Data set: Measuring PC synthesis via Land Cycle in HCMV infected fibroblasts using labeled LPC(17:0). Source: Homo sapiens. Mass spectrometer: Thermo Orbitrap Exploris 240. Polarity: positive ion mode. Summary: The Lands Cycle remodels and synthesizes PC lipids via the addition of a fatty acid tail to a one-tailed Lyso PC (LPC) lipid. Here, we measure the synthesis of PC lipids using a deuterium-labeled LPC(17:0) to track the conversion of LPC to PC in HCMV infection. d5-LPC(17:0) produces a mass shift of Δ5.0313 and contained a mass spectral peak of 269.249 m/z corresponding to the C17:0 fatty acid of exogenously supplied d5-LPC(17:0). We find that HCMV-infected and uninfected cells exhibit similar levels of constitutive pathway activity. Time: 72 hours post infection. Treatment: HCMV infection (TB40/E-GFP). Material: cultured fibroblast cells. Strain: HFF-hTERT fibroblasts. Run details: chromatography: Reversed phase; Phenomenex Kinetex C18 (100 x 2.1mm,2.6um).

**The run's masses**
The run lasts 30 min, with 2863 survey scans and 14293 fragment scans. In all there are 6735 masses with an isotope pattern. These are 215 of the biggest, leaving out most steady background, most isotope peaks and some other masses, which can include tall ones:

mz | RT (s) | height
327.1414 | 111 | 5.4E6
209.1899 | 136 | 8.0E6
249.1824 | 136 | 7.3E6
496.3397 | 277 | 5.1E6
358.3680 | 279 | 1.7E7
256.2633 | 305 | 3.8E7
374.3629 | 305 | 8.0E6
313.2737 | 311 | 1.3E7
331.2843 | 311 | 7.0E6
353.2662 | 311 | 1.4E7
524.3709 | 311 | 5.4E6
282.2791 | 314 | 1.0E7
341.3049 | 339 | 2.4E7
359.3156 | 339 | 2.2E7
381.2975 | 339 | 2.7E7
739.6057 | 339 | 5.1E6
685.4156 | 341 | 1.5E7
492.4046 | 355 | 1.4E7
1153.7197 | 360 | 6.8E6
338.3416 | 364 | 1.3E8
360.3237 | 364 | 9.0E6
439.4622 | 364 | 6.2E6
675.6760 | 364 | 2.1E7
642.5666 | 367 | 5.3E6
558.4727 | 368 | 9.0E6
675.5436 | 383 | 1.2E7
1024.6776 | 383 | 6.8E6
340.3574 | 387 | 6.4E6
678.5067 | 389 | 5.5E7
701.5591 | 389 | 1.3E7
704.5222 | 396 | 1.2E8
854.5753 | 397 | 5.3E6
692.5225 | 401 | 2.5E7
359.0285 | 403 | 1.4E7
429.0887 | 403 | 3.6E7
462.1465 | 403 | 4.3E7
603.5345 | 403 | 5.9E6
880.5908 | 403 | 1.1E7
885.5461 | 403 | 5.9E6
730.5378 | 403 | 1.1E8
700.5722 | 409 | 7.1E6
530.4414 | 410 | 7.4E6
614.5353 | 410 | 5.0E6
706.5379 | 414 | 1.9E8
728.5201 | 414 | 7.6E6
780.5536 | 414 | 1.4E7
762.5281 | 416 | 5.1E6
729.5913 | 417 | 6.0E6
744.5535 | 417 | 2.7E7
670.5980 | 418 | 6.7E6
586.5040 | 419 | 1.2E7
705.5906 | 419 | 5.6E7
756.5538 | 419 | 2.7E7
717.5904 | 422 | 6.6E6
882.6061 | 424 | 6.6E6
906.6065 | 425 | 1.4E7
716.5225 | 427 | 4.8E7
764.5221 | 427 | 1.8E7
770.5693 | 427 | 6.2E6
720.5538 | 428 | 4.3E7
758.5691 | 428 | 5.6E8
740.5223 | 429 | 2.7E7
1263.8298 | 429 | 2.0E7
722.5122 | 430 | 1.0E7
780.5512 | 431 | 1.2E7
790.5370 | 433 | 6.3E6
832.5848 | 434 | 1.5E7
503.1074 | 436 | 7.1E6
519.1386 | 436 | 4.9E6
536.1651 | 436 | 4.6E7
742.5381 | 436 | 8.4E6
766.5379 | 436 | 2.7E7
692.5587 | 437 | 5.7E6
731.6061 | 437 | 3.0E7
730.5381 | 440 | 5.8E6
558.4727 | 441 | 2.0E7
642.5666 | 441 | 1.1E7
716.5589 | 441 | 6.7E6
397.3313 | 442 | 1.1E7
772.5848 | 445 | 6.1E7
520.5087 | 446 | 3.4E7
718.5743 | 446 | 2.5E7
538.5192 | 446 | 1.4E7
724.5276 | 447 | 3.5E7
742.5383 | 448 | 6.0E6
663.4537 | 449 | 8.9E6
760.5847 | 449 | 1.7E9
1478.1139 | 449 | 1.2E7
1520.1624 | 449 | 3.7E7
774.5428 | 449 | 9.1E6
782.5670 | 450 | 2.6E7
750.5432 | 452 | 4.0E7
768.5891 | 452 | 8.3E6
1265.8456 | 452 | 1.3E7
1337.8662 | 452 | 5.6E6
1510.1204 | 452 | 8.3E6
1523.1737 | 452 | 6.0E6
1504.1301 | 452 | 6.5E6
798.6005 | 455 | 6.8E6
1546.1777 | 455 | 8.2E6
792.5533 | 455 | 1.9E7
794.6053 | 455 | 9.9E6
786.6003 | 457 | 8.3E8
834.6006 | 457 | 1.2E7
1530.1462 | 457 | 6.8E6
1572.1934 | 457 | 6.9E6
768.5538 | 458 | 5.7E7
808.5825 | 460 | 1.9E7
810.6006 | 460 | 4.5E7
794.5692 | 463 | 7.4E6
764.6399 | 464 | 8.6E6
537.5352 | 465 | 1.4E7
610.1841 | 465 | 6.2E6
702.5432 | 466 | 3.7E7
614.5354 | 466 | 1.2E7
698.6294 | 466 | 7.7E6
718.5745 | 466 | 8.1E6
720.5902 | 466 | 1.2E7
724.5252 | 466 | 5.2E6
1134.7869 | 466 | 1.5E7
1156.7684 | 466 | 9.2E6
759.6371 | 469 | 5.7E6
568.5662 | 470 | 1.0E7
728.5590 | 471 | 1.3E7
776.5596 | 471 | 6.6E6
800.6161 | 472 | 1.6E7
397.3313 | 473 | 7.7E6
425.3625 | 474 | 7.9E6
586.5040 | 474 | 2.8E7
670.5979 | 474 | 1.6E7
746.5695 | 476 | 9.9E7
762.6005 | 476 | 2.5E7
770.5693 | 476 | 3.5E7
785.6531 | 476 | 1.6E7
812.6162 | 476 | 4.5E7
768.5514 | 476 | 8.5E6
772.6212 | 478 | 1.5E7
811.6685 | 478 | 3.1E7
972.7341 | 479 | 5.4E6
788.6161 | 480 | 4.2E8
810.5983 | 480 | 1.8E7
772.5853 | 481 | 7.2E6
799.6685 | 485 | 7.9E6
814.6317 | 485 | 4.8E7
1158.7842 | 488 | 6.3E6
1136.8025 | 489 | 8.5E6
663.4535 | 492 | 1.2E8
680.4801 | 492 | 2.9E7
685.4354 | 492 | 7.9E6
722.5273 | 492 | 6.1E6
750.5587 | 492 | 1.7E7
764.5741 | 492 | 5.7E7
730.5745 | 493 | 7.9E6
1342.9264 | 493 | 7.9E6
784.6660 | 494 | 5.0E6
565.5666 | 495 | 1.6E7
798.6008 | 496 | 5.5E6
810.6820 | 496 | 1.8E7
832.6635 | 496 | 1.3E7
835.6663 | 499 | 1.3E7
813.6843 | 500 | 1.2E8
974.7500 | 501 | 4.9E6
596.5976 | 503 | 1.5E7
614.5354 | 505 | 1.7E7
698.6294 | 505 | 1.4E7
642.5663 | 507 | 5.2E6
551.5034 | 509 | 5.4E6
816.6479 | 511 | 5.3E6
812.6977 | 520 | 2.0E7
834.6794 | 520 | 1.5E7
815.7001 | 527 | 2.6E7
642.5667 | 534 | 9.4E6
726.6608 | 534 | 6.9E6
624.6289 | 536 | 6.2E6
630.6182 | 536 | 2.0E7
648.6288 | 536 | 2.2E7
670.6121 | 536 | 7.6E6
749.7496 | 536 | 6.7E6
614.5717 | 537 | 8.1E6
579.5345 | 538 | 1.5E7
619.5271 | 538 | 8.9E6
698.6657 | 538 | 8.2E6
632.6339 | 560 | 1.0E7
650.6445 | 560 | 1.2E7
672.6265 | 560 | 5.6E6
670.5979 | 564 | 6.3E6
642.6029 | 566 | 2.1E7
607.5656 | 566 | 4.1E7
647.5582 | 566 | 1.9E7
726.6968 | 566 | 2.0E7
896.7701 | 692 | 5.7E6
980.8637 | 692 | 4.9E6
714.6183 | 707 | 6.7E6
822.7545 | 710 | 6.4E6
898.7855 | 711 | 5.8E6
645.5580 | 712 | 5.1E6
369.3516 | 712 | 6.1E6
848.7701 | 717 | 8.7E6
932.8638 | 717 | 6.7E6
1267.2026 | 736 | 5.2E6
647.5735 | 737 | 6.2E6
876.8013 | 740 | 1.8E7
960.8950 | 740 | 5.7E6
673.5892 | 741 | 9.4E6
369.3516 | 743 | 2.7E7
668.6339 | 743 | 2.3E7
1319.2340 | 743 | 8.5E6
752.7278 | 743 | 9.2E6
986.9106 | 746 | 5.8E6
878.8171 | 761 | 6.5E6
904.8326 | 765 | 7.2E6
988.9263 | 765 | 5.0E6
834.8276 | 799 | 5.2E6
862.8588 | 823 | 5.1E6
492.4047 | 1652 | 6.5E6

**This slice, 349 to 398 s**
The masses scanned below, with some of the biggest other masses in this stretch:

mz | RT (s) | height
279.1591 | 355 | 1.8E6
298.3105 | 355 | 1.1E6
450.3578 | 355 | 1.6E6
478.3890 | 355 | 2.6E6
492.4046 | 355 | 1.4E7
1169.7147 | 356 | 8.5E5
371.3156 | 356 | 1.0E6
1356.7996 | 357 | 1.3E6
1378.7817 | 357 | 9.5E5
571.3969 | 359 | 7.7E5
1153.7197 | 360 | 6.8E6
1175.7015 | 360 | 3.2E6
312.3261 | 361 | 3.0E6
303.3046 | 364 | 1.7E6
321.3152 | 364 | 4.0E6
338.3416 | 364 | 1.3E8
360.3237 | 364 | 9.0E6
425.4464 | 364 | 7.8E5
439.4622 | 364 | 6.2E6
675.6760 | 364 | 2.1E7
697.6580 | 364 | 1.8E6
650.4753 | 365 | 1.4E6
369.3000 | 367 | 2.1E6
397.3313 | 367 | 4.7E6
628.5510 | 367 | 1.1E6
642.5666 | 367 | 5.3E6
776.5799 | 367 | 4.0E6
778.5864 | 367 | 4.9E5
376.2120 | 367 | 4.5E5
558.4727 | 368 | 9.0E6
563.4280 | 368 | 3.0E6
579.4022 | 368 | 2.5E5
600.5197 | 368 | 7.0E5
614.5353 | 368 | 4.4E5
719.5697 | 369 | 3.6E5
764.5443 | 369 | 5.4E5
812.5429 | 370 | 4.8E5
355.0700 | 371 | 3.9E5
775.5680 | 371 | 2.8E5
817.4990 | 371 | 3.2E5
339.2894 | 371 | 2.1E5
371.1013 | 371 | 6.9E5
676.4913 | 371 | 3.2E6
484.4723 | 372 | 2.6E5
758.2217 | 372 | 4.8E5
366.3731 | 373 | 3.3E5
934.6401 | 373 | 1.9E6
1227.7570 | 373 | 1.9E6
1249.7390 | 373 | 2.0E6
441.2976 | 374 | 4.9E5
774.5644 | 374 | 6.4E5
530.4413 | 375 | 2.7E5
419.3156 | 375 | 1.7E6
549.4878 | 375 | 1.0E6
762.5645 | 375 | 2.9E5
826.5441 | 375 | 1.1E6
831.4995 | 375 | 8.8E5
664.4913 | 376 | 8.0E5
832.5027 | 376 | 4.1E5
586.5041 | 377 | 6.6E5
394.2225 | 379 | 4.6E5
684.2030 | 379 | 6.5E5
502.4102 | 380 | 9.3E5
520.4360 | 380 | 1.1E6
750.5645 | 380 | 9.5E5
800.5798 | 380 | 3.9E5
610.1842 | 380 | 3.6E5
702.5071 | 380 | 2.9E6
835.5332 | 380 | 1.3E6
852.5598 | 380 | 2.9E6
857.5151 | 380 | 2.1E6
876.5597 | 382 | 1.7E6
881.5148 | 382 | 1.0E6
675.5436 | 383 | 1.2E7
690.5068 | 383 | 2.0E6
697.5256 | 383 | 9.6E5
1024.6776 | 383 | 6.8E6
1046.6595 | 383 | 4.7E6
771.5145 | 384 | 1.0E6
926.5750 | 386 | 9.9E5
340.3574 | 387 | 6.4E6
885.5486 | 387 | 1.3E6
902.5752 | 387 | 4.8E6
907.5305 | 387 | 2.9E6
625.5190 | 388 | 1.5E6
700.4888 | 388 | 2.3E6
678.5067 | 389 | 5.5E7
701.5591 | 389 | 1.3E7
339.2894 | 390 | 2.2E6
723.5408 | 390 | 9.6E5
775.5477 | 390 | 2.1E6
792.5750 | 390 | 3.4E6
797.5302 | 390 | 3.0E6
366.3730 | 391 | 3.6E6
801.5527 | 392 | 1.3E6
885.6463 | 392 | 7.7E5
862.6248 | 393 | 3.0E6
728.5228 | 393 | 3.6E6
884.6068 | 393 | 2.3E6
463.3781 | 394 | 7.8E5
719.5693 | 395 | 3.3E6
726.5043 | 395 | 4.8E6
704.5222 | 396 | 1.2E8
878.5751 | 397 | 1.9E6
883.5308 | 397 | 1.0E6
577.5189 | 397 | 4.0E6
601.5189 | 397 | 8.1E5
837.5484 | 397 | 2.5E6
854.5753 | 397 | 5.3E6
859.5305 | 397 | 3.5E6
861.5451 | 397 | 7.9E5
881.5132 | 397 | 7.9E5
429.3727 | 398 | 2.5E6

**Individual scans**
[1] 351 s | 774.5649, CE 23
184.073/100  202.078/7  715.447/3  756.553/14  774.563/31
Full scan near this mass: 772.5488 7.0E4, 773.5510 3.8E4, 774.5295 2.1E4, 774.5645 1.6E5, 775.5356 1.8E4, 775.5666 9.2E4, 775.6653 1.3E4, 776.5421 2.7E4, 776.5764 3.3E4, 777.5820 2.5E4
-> Likely the lipid PC 34:2;O (C42H80NO9P, [M+H]+). Confidence 0.82.
Peak formulas, by exact mass: 774.563: C42H81NO9P+ (precursor); 756.553: C42H79NO8P+; 184.073: C5H15NO4P+

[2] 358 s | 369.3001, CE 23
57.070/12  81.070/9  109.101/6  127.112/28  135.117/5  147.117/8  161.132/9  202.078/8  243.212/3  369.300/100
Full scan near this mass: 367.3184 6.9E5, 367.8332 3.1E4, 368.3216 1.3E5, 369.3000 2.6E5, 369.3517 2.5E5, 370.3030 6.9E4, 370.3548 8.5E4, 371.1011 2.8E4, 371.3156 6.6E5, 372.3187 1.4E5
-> Tentative composition C22H41O4+. Possibly formed in the source. Confidence 0.57.
Peak formulas, by exact mass: 369.300: C22H41O4+ (precursor); 161.132: C12H17+; 147.117: C11H15+; 135.117: C10H15+; 127.112: C8H15O+; 109.101: C8H13+; 81.070: C6H9+; 57.070: C4H9+

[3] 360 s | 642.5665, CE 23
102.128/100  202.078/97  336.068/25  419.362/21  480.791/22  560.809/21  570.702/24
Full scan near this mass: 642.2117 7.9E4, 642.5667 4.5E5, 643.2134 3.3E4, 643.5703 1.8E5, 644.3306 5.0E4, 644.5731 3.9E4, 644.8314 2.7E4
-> Tentative composition C38H76NO6+. This scan alone may not settle the call.

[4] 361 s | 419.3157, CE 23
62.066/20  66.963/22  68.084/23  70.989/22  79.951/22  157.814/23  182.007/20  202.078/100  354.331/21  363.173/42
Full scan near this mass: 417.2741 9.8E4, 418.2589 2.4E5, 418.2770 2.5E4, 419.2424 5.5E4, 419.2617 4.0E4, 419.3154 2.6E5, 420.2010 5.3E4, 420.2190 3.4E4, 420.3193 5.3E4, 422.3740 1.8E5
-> Tentative composition C26H43O4+. Some main peaks are unassigned, so the spectrum may be mixed.

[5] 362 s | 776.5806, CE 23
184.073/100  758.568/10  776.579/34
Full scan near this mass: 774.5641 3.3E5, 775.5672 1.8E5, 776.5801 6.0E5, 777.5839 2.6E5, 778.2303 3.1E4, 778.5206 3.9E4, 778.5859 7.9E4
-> Likely the lipid PC 34:1;O (C42H82NO9P, [M+H]+). Confidence 0.73.
Peak formulas, by exact mass: 776.579: C42H83NO9P+ (precursor); 758.568: C42H81NO8P+; 184.073: C5H15NO4P+

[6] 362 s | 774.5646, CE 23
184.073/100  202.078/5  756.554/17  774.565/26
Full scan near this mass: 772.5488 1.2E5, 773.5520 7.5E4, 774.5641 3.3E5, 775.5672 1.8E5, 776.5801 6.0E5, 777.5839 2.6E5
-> Likely the lipid PC 34:2;O (C42H80NO9P, [M+H]+). Confidence 0.82.
Peak formulas, by exact mass: 774.565: C42H81NO9P+ (precursor); 756.554: C42H79NO8P+; 184.073: C5H15NO4P+

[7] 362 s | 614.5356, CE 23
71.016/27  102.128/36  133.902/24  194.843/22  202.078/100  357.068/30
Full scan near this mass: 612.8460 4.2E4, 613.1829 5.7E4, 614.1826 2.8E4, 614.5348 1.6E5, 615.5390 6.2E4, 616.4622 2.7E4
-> Ion formula C36H72NO6+; adduct and structure open. This scan alone may not settle the call.

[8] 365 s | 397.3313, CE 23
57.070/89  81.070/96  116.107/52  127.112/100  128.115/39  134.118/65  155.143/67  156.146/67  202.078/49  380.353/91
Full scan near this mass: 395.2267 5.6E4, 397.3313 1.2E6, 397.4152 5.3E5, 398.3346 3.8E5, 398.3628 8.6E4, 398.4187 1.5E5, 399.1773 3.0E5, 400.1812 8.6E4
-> Tentative composition C24H45O4+. Possibly formed in the source.

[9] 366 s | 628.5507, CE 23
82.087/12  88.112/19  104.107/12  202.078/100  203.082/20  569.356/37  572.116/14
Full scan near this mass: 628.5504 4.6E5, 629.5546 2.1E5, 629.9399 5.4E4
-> Tentative composition C37H74NO6+. This scan alone may not settle the call.

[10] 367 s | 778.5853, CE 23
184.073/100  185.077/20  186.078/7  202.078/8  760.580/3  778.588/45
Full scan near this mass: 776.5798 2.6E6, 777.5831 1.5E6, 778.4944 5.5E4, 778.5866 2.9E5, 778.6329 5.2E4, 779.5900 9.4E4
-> A weak lead: PC 34:1;O, C42H82NO9P, [M+H]+. The selected precursor is its M+2 isotope peak. Confidence 0.65.

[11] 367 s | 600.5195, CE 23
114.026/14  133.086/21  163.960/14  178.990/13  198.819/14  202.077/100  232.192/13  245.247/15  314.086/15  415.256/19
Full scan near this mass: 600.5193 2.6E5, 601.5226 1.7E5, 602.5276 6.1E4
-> Ion formula C35H70NO6+; adduct and structure open. This scan alone may not settle the call.

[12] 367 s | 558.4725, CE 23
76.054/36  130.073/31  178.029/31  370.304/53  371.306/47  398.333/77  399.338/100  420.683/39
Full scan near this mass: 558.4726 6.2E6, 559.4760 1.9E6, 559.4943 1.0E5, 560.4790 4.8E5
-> Tentative composition C32H64NO6+.

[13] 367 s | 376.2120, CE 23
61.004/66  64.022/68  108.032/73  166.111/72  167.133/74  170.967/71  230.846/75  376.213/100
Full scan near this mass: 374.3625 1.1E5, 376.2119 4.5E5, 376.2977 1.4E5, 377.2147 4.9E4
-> Tentative composition C21H30NO5+. This ion alone may not settle the call. Some main peaks are unassigned, so the spectrum may be mixed.

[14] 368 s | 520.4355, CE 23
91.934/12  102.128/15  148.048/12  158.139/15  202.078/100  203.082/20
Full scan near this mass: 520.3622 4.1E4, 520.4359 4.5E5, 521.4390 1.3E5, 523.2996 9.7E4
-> Tentative composition C32H58NO4+. This scan alone may not settle the call.

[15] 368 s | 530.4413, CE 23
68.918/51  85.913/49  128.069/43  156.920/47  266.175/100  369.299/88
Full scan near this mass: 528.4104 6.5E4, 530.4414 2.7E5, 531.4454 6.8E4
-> Tentative composition C30H60NO6+.

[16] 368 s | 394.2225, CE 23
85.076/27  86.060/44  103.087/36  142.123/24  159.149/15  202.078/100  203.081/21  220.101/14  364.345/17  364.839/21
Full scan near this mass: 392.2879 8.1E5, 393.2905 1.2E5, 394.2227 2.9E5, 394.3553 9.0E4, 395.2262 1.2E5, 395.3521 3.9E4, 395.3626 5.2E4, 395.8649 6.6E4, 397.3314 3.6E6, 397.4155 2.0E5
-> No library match. No formula scored well.

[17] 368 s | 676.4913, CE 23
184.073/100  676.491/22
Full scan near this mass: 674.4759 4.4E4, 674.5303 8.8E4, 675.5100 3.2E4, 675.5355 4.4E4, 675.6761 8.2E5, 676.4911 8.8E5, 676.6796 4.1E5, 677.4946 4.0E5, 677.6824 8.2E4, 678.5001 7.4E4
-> Likely formula C36H70NO8P ([M+H]+, ion C36H71NO8P+). Confidence 0.81. Class: Glycerophospholipids.
Peak formulas, by exact mass: 676.491: C36H71NO8P+ (precursor); 184.073: C5H15NO4P+

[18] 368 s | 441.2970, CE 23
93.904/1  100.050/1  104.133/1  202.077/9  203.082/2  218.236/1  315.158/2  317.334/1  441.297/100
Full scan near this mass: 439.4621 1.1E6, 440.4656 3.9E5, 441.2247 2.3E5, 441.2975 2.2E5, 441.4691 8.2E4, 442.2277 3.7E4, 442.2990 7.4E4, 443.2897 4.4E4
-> Tentative composition C26H42NaO4+. This ion alone may not settle the call. The spectrum may be mixed.

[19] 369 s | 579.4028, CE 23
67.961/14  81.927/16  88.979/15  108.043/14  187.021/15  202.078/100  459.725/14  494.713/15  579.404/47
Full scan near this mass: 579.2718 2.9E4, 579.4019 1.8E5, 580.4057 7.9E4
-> Appears at about the same time as scan 12, and the two masses fit one molecule, C32H60O6, as [M+NH4]+ there and [M+K]+ here. That would make the ion C32H60KO6+.

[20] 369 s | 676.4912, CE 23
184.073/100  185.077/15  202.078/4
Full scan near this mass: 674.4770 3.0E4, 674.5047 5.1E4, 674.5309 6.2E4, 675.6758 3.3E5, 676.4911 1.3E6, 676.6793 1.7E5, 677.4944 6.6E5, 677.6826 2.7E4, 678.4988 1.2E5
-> Likely formula C36H70NO8P ([M+H]+, ion C36H71NO8P+). Confidence 0.78. Class: Glycerophospholipids.
Peak formulas, by exact mass: 184.073: C5H15NO4P+

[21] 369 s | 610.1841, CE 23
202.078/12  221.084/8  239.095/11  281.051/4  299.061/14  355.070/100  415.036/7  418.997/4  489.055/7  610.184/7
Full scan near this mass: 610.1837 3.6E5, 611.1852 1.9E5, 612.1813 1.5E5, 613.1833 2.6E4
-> Likely siloxane background ion. Confidence 0.95.

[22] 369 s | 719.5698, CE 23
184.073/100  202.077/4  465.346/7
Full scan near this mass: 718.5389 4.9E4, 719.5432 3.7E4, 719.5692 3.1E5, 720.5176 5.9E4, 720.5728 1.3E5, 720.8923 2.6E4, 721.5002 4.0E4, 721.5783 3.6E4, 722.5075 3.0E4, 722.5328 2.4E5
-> Likely formula C39H79N2O7P ([M+H]+, ion C39H80N2O7P+). Confidence 0.91.
Peak formulas, by exact mass: 465.346: C23H50N2O5P+; 184.073: C5H15NO4P+

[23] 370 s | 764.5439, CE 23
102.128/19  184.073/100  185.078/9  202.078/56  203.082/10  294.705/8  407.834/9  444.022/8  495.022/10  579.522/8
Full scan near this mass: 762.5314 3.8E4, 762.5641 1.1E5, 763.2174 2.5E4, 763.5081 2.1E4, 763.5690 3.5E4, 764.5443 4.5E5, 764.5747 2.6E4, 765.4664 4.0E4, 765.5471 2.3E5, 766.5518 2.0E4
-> Likely the lipid PS 34:0 (C40H78NO10P, [M+H]+). This scan alone may not settle the call. Confidence 0.78.
Peak formulas, by exact mass: 184.073: C5H15NO4P+; 102.128: C6H16N+

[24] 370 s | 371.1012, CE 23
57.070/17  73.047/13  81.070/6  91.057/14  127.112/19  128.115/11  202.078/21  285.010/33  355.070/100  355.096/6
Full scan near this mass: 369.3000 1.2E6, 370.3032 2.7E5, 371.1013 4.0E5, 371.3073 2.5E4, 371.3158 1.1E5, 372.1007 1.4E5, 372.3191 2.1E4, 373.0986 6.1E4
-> Likely siloxane background ion. This scan alone may not settle the call. Confidence 0.93.

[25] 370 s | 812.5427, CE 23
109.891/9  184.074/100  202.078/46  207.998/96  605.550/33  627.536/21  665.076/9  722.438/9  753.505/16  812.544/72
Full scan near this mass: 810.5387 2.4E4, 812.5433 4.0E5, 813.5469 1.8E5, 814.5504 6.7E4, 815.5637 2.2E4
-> Likely the lipid PS 38:4 (C44H78NO10P, [M+H]+). Confidence 0.80.
Peak formulas, by exact mass: 812.544: C44H79NO10P+ (precursor); 753.505: C42H74O9P+; 605.550: C39H73O4+; 184.074: C5H15NO4P+

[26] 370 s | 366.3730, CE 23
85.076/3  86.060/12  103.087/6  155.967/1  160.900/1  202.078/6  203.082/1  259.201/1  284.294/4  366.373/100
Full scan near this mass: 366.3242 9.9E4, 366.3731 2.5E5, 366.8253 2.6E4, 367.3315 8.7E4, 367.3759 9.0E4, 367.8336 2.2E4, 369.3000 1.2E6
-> Tentative composition C24H48NO+. Confidence 0.81.
Chance of each structure for C24H47NO [M+H]+: N-cyclohexyloctadecanamide, CCCCCCCCCCCCCCCCCC(=O)NC1CCCCC1 0.43; other 0.57
Peak formulas, by exact mass: 366.373: C24H48NO+ (precursor); 284.294: C18H38NO+; 86.060: C4H8NO+

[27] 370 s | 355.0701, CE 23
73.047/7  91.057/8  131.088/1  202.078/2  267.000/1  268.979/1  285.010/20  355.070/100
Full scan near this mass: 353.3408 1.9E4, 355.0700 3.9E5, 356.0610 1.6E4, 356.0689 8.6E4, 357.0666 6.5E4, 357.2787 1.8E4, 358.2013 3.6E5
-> Likely siloxane background ion. Confidence 0.95.

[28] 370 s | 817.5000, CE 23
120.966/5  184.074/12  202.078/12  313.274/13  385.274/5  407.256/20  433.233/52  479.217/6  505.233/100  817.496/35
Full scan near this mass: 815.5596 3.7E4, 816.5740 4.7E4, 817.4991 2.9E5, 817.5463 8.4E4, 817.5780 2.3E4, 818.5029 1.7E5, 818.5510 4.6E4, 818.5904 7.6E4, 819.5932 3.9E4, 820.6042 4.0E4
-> Tentative composition C44H75NaO10P+.
Peak formulas, by exact mass: 817.496: C44H75NaO10P+ (precursor); 505.233: C25H39NaO7P+; 479.217: C23H37NaO7P+; 433.233: C19H39NaO7P+; 385.274: C25H37O3+; 313.274: C19H37O3+; 202.078: C16H10+•

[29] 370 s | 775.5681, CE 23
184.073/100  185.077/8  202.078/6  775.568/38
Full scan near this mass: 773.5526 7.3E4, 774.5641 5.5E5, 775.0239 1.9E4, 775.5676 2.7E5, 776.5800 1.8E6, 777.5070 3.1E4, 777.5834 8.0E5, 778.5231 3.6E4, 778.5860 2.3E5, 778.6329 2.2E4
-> A weak lead: PC 34:2;O, C42H80NO9P, [M+H]+. The selected precursor is its M+1 isotope peak. Confidence 0.67.

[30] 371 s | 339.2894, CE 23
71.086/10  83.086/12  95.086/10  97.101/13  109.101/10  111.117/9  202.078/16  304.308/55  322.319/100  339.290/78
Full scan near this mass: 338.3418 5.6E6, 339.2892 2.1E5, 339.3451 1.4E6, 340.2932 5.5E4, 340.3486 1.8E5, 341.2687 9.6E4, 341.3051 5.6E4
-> Tentative composition C21H39O3+. The spectrum may be mixed.

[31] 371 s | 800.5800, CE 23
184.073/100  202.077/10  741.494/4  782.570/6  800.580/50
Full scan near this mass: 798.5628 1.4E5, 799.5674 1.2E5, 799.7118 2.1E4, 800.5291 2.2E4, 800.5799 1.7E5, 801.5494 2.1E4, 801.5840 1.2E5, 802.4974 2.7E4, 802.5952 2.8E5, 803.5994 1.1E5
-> Likely the lipid PC 36:3;O (C44H82NO9P, [M+H]+). Confidence 0.72.
Peak formulas, by exact mass: 800.580: C44H83NO9P+ (precursor); 782.570: C44H81NO8P+; 184.073: C5H15NO4P+

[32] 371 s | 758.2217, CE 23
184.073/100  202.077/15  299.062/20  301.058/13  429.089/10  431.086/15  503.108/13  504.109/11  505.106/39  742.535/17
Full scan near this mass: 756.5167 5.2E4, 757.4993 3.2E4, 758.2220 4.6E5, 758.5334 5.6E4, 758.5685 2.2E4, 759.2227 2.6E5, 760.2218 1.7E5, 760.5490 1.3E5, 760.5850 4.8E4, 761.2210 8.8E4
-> Likely siloxane background ion. This scan alone may not settle the call. Confidence 0.93.

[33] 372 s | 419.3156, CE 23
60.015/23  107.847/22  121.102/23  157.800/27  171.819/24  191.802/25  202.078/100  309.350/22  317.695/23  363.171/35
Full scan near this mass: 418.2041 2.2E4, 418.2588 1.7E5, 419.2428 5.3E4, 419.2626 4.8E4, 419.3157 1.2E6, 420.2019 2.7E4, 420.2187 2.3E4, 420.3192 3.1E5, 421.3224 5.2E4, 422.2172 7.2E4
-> Tentative composition C26H43O4+. Some main peaks are unassigned, so the spectrum may be mixed.

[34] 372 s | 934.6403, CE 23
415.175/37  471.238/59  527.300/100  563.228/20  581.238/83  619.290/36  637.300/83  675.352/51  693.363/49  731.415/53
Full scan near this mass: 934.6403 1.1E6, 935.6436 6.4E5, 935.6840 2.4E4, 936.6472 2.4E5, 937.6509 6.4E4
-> [M+NH4]+ of C56H84O10; a weak lead is CC(C)(C)c1cc(CCC(=O)OCC(CO)(COC(=O)CCc2cc(C(C)(C)C)c(O)c(C(C)(C)C)c2)COC(=O)CCc2cc(C(C)(C)C)c(O)c(C(C)(C)C)c2)cc(C(C)(C)C)c1O or something close to it. Confidence 0.51.
Chance of each structure for C56H84O10 [M+NH4]+: CC(C)(C)c1cc(CCC(=O)OCC(CO)(COC(=O)CCc2cc(C(C)(C)C)c(O)c(C(C)(C)C)c2)COC(=O)CCc2cc(C(C)(C)C)c(O)c(C(C)(C)C)c2)cc(C(C)(C)C)c1O 0.45; other 0.55
Peak formulas, by exact mass: 693.363: C40H53O10+; 637.300: C36H45O10+; 581.238: C32H37O10+; 527.300: C31H43O7+; 471.238: C27H35O7+; 415.175: C23H27O7+

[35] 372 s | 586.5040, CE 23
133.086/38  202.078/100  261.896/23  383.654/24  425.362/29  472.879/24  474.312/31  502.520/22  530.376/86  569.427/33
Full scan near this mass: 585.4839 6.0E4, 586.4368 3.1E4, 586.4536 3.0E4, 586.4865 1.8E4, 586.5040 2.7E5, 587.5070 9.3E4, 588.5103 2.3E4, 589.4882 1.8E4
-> Tentative composition C34H68NO6+.

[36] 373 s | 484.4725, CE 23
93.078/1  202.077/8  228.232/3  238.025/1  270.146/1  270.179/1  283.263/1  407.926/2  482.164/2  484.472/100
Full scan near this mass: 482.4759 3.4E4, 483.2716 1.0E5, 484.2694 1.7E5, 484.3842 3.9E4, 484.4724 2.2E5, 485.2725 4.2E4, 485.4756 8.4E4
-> Tentative composition C30H62NO3+. This scan alone may not settle the call.

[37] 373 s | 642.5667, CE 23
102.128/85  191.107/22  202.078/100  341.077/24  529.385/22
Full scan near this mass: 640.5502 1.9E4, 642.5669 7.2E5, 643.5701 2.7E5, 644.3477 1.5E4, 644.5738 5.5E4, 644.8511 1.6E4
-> Tentative composition C38H76NO6+. This scan alone may not settle the call.

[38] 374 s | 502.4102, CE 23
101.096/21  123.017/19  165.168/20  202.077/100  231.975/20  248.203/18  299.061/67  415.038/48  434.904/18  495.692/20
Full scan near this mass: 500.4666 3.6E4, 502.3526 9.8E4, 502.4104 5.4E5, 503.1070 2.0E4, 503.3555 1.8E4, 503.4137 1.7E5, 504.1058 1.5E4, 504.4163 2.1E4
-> Likely siloxane background ion. This scan alone may not settle the call. Confidence 0.93.

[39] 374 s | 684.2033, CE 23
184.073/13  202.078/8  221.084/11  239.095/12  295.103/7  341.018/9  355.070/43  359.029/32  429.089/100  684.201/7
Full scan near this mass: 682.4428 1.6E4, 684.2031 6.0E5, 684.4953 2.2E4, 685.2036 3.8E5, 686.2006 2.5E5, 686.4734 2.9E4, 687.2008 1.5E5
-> Likely siloxane background ion. Confidence 0.95.

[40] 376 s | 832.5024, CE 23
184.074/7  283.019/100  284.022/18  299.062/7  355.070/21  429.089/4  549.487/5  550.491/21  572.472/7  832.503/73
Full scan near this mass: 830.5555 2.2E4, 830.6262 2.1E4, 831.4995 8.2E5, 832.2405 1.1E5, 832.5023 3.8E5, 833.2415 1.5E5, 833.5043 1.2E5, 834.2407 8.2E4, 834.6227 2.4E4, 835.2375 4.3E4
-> Lipid PI 32:1 (C41H77O13P, [M+Na]+); chains and positions are not fixed. The selected precursor is its M+1 isotope peak. Confidence 0.92.

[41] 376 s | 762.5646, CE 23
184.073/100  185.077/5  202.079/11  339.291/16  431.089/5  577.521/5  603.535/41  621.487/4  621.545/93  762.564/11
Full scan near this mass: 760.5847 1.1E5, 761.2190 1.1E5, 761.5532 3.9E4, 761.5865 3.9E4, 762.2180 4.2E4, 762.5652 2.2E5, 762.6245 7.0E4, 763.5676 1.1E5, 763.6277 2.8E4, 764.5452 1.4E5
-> Ion formula C41H81NO9P+; adduct and structure open. Confidence 0.96. Class: Glycerophospholipids.
Peak formulas, by exact mass: 762.564: C41H81NO9P+ (precursor); 621.545: C39H73O5+; 603.535: C39H71O4+; 184.073: C5H15NO4P+

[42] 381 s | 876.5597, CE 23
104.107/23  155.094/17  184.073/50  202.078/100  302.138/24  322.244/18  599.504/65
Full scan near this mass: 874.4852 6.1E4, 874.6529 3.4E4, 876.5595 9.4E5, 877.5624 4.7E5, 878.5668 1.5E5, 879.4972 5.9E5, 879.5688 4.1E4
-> Ion formula C45H83NO13P+; adduct and structure open. Confidence 0.94. Class: Glycerophospholipids. This ion alone may not settle the call.
Peak formulas, by exact mass: 599.504: C39H67O4+; 302.138: C17H20NO4+; 184.073: C5H15NO4P+; 104.107: C5H14NO+

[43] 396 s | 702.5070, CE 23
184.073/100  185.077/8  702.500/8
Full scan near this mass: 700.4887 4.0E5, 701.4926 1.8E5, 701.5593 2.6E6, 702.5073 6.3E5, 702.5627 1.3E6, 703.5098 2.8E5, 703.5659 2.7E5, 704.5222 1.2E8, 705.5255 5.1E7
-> Lipid PC 30:2 (C38H72NO8P, [M+H]+); chains and positions are not fixed. Confidence 0.95.
Peak formulas, by exact mass: 702.500: C38H73NO8P+ (precursor); 184.073: C5H15NO4P+

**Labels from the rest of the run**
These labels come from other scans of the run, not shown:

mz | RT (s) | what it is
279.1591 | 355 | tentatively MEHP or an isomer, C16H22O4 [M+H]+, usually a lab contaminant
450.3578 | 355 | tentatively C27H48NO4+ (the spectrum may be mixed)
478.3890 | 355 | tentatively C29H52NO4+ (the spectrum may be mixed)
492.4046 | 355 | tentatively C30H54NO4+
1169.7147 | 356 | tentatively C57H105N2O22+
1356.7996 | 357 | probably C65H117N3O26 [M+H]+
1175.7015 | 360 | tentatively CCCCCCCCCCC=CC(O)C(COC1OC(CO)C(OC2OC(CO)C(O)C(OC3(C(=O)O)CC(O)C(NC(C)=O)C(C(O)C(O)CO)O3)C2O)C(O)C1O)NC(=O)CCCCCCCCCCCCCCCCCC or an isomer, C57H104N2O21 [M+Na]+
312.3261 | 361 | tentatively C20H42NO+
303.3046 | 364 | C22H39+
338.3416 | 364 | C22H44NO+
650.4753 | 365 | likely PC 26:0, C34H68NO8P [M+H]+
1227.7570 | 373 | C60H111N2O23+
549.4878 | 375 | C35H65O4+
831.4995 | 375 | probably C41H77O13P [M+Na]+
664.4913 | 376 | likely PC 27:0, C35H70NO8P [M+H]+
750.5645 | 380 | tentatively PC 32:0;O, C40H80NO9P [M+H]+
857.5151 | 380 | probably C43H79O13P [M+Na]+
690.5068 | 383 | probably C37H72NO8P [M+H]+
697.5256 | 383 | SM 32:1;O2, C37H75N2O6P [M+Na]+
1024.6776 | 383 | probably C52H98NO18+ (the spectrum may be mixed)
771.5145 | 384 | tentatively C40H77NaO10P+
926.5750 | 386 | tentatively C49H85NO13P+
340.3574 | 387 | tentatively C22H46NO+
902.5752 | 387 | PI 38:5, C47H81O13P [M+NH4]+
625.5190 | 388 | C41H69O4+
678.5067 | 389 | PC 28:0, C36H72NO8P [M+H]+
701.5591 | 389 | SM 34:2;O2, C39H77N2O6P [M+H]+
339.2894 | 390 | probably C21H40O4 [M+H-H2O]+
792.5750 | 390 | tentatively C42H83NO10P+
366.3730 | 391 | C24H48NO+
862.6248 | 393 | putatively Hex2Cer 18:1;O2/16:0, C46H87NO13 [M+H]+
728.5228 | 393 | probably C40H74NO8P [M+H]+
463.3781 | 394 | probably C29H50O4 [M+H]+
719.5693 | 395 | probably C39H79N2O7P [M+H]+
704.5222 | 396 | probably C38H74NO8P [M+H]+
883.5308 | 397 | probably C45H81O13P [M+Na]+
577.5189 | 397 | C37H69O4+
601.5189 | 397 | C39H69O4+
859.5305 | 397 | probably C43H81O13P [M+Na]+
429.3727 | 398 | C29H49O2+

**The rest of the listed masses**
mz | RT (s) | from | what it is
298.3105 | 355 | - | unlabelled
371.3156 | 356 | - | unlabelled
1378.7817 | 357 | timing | probably [M+Na]+ of the molecule that gives 1356.7996 (C65H117N3O26)
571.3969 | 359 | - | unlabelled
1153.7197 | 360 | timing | probably [M+H]+ of the molecule that gives 1175.7015 (C57H104N2O21)
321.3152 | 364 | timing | probably [M+H-NH3]+ of the molecule that gives 338.3416 (C22H43NO)
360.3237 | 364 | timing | probably [M+Na]+ of the molecule that gives 338.3416 (C22H43NO)
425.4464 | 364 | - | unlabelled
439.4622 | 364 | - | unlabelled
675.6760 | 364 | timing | probably [2M+H]+ of the molecule that gives 338.3416 (C22H43NO)
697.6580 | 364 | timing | probably [2M+Na]+ of the molecule that gives 338.3416 (C22H43NO)
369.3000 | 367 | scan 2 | tentatively C22H41O4+
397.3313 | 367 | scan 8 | tentatively C24H45O4+
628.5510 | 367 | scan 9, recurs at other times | tentatively C37H74NO6+ (perhaps background, or a peak's tail)
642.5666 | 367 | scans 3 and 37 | tentatively C38H76NO6+
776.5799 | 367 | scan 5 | likely PC 34:1;O, C42H82NO9P [M+H]+
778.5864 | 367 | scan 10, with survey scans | probably an isotope peak of 776.5799
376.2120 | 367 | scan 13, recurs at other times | tentatively C21H30NO5+ (the spectrum may be mixed) (perhaps background, or a peak's tail)
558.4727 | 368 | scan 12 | tentatively C32H64NO6+, which with 563.4280 and 579.4022 fits [M+NH4]+ of C32H60O6
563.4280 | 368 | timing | probably [M+Na]+ of the molecule that gives 558.4727 (tentatively C32H60O6)
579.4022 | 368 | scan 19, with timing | probably [M+K]+ of the molecule that gives 558.4727 (tentatively C32H60O6)
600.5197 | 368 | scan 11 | probably C35H70NO6+
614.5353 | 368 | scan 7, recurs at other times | probably C36H72NO6+ (perhaps background, or a peak's tail)
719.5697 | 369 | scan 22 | probably C39H79N2O7P [M+H]+
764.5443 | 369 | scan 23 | likely PS 34:0, C40H78NO10P [M+H]+
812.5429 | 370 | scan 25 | likely PS 38:4, C44H78NO10P [M+H]+
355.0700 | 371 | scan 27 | probably a siloxane background ion
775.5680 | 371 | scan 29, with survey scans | probably an isotope peak of 774.5644
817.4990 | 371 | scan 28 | tentatively C44H75NaO10P+
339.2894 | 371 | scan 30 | tentatively C21H39O3+ (the spectrum may be mixed)
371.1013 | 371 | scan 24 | probably a siloxane background ion
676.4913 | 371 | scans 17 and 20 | probably C36H70NO8P [M+H]+
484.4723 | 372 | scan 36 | tentatively C30H62NO3+
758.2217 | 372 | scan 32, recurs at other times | probably a siloxane background ion (perhaps background, or a peak's tail)
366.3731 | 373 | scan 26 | tentatively C24H48NO+
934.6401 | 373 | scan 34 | tentatively CC(C)(C)c1cc(CCC(=O)OCC(CO)(COC(=O)CCc2cc(C(C)(C)C)c(O)c(C(C)(C)C)c2)COC(=O)CCc2cc(C(C)(C)C)c(O)c(C(C)(C)C)c2)cc(C(C)(C)C)c1O or an isomer, C56H84O10 [M+NH4]+, usually a lab contaminant
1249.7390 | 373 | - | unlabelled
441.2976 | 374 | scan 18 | tentatively C26H42NaO4+ (the spectrum may be mixed)
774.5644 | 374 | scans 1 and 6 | likely PC 34:2;O, C42H80NO9P [M+H]+
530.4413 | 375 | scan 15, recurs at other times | tentatively C30H60NO6+ (perhaps background, or a peak's tail)
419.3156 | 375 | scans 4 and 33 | tentatively C26H43O4+ (the spectrum may be mixed)
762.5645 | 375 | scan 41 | C41H81NO9P+
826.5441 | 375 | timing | probably [M+NH4]+ of the molecule that gives 831.4995 (C41H77O13P)
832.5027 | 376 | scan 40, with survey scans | probably an isotope peak of 831.4995
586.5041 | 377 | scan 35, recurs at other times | tentatively C34H68NO6+ (perhaps background, or a peak's tail)
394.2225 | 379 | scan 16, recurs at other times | unlabelled (perhaps background, or a peak's tail)
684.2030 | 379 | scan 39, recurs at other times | probably a siloxane background ion (perhaps background, or a peak's tail)
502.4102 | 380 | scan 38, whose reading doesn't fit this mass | unlabelled
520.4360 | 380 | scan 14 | tentatively C32H58NO4+
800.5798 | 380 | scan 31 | likely PC 36:3;O, C44H82NO9P [M+H]+
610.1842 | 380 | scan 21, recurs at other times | probably a siloxane background ion (perhaps background, or a peak's tail)
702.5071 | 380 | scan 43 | PC 30:2, C38H72NO8P [M+H]+
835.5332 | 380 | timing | probably [M+H]+ of the molecule that gives 857.5151 (C43H79O13P)
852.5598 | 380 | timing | probably [M+NH4]+ of the molecule that gives 857.5151 (C43H79O13P)
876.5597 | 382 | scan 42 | probably C45H83NO13P+
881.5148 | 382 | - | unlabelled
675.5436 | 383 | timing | probably [M+H]+ of the molecule that gives 697.5256 (SM 32:1;O2)
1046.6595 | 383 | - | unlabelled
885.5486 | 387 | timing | probably [M+H]+ of the molecule that gives 902.5752 (PI 38:5)
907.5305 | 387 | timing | probably [M+Na]+ of the molecule that gives 902.5752 (PI 38:5)
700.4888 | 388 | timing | probably [M+Na]+ of the molecule that gives 678.5067 (PC 28:0)
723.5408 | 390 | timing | probably [M+Na]+ of the molecule that gives 701.5591 (SM 34:2;O2)
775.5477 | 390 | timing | probably [M+H]+ of the molecule that gives 792.5750 (tentatively C42H79O10P)
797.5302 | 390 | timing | probably [M+Na]+ of the molecule that gives 792.5750 (tentatively C42H79O10P)
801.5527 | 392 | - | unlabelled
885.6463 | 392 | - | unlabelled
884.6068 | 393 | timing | probably [M+Na]+ of the molecule that gives 862.6248 (putatively Hex2Cer 18:1;O2/16:0)
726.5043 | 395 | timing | probably [M+Na]+ of the molecule that gives 704.5222 (C38H74NO8P)
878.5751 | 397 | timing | probably [M+NH4]+ of the molecule that gives 883.5308 (C45H81O13P)
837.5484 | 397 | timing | probably [M+H]+ of the molecule that gives 859.5305 (C43H81O13P)
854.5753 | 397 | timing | probably [M+NH4]+ of the molecule that gives 859.5305 (C43H81O13P)
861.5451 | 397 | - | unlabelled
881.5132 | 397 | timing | probably [M+2Na-H]+ of the molecule that gives 859.5305 (C43H81O13P)

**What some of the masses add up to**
- At 357 s, 2 masses probably come from one molecule, C65H117N3O26: 1356.7996 [M+H]+ and 1378.7817 [M+Na]+.
- At 360 s, 2 masses probably come from one molecule, tentatively CCCCCCCCCCC=CC(O)C(COC1OC(CO)C(OC2OC(CO)C(O)C(OC3(C(=O)O)CC(O)C(NC(C)=O)C(C(O)C(O)CO)O3)C2O)C(O)C1O)NC(=O)CCCCCCCCCCCCCCCCCC or an isomer (C57H104N2O21): 1175.7015 [M+Na]+ and 1153.7197 [M+H]+.
- At 364 s, 5 masses probably come from one molecule, C22H43NO: 338.3416 [M+H]+, 360.3237 [M+Na]+, 675.6760 [2M+H]+, 697.6580 [2M+Na]+ and 321.3152 [M+H-NH3]+.
- At 368 s, 3 masses probably come from one molecule, C32H60O6: 558.4727 [M+NH4]+, 563.4280 [M+Na]+ and 579.4022 [M+K]+.
- At 375 s, 2 masses probably come from one molecule, C41H77O13P: 831.4995 [M+Na]+ and 826.5441 [M+NH4]+.
- At 380 s, 3 masses probably come from one molecule, C43H79O13P: 857.5151 [M+Na]+, 835.5332 [M+H]+ and 852.5598 [M+NH4]+.
- At 383 s, 2 masses probably come from one molecule, SM 32:1;O2 (C37H75N2O6P): 697.5256 [M+Na]+ and 675.5436 [M+H]+.
- At 387 s, 3 masses probably come from one molecule, PI 38:5 (C47H81O13P): 902.5752 [M+NH4]+, 885.5486 [M+H]+ and 907.5305 [M+Na]+.
- At 389 s, 2 masses probably come from one molecule, PC 28:0 (C36H72NO8P): 678.5067 [M+H]+ and 700.4888 [M+Na]+.
- At 389 s, 2 masses probably come from one molecule, SM 34:2;O2 (C39H77N2O6P): 701.5591 [M+H]+ and 723.5408 [M+Na]+.
- At 390 s, 3 masses probably come from one molecule, C42H79O10P: 792.5750 [M+NH4]+, 775.5477 [M+H]+ and 797.5302 [M+Na]+.
- At 393 s, 2 masses probably come from one molecule, putatively Hex2Cer 18:1;O2/16:0 (C46H87NO13): 862.6248 [M+H]+ and 884.6068 [M+Na]+.
- At 396 s, 2 masses probably come from one molecule, C38H74NO8P: 704.5222 [M+H]+ and 726.5043 [M+Na]+.
- At 397 s, 2 masses probably come from one molecule, C45H81O13P: 883.5308 [M+Na]+ and 878.5751 [M+NH4]+.
- At 397 s, 4 masses probably come from one molecule, C43H81O13P: 859.5305 [M+Na]+, 837.5484 [M+H]+, 854.5753 [M+NH4]+ and 881.5132 [M+2Na-H]+.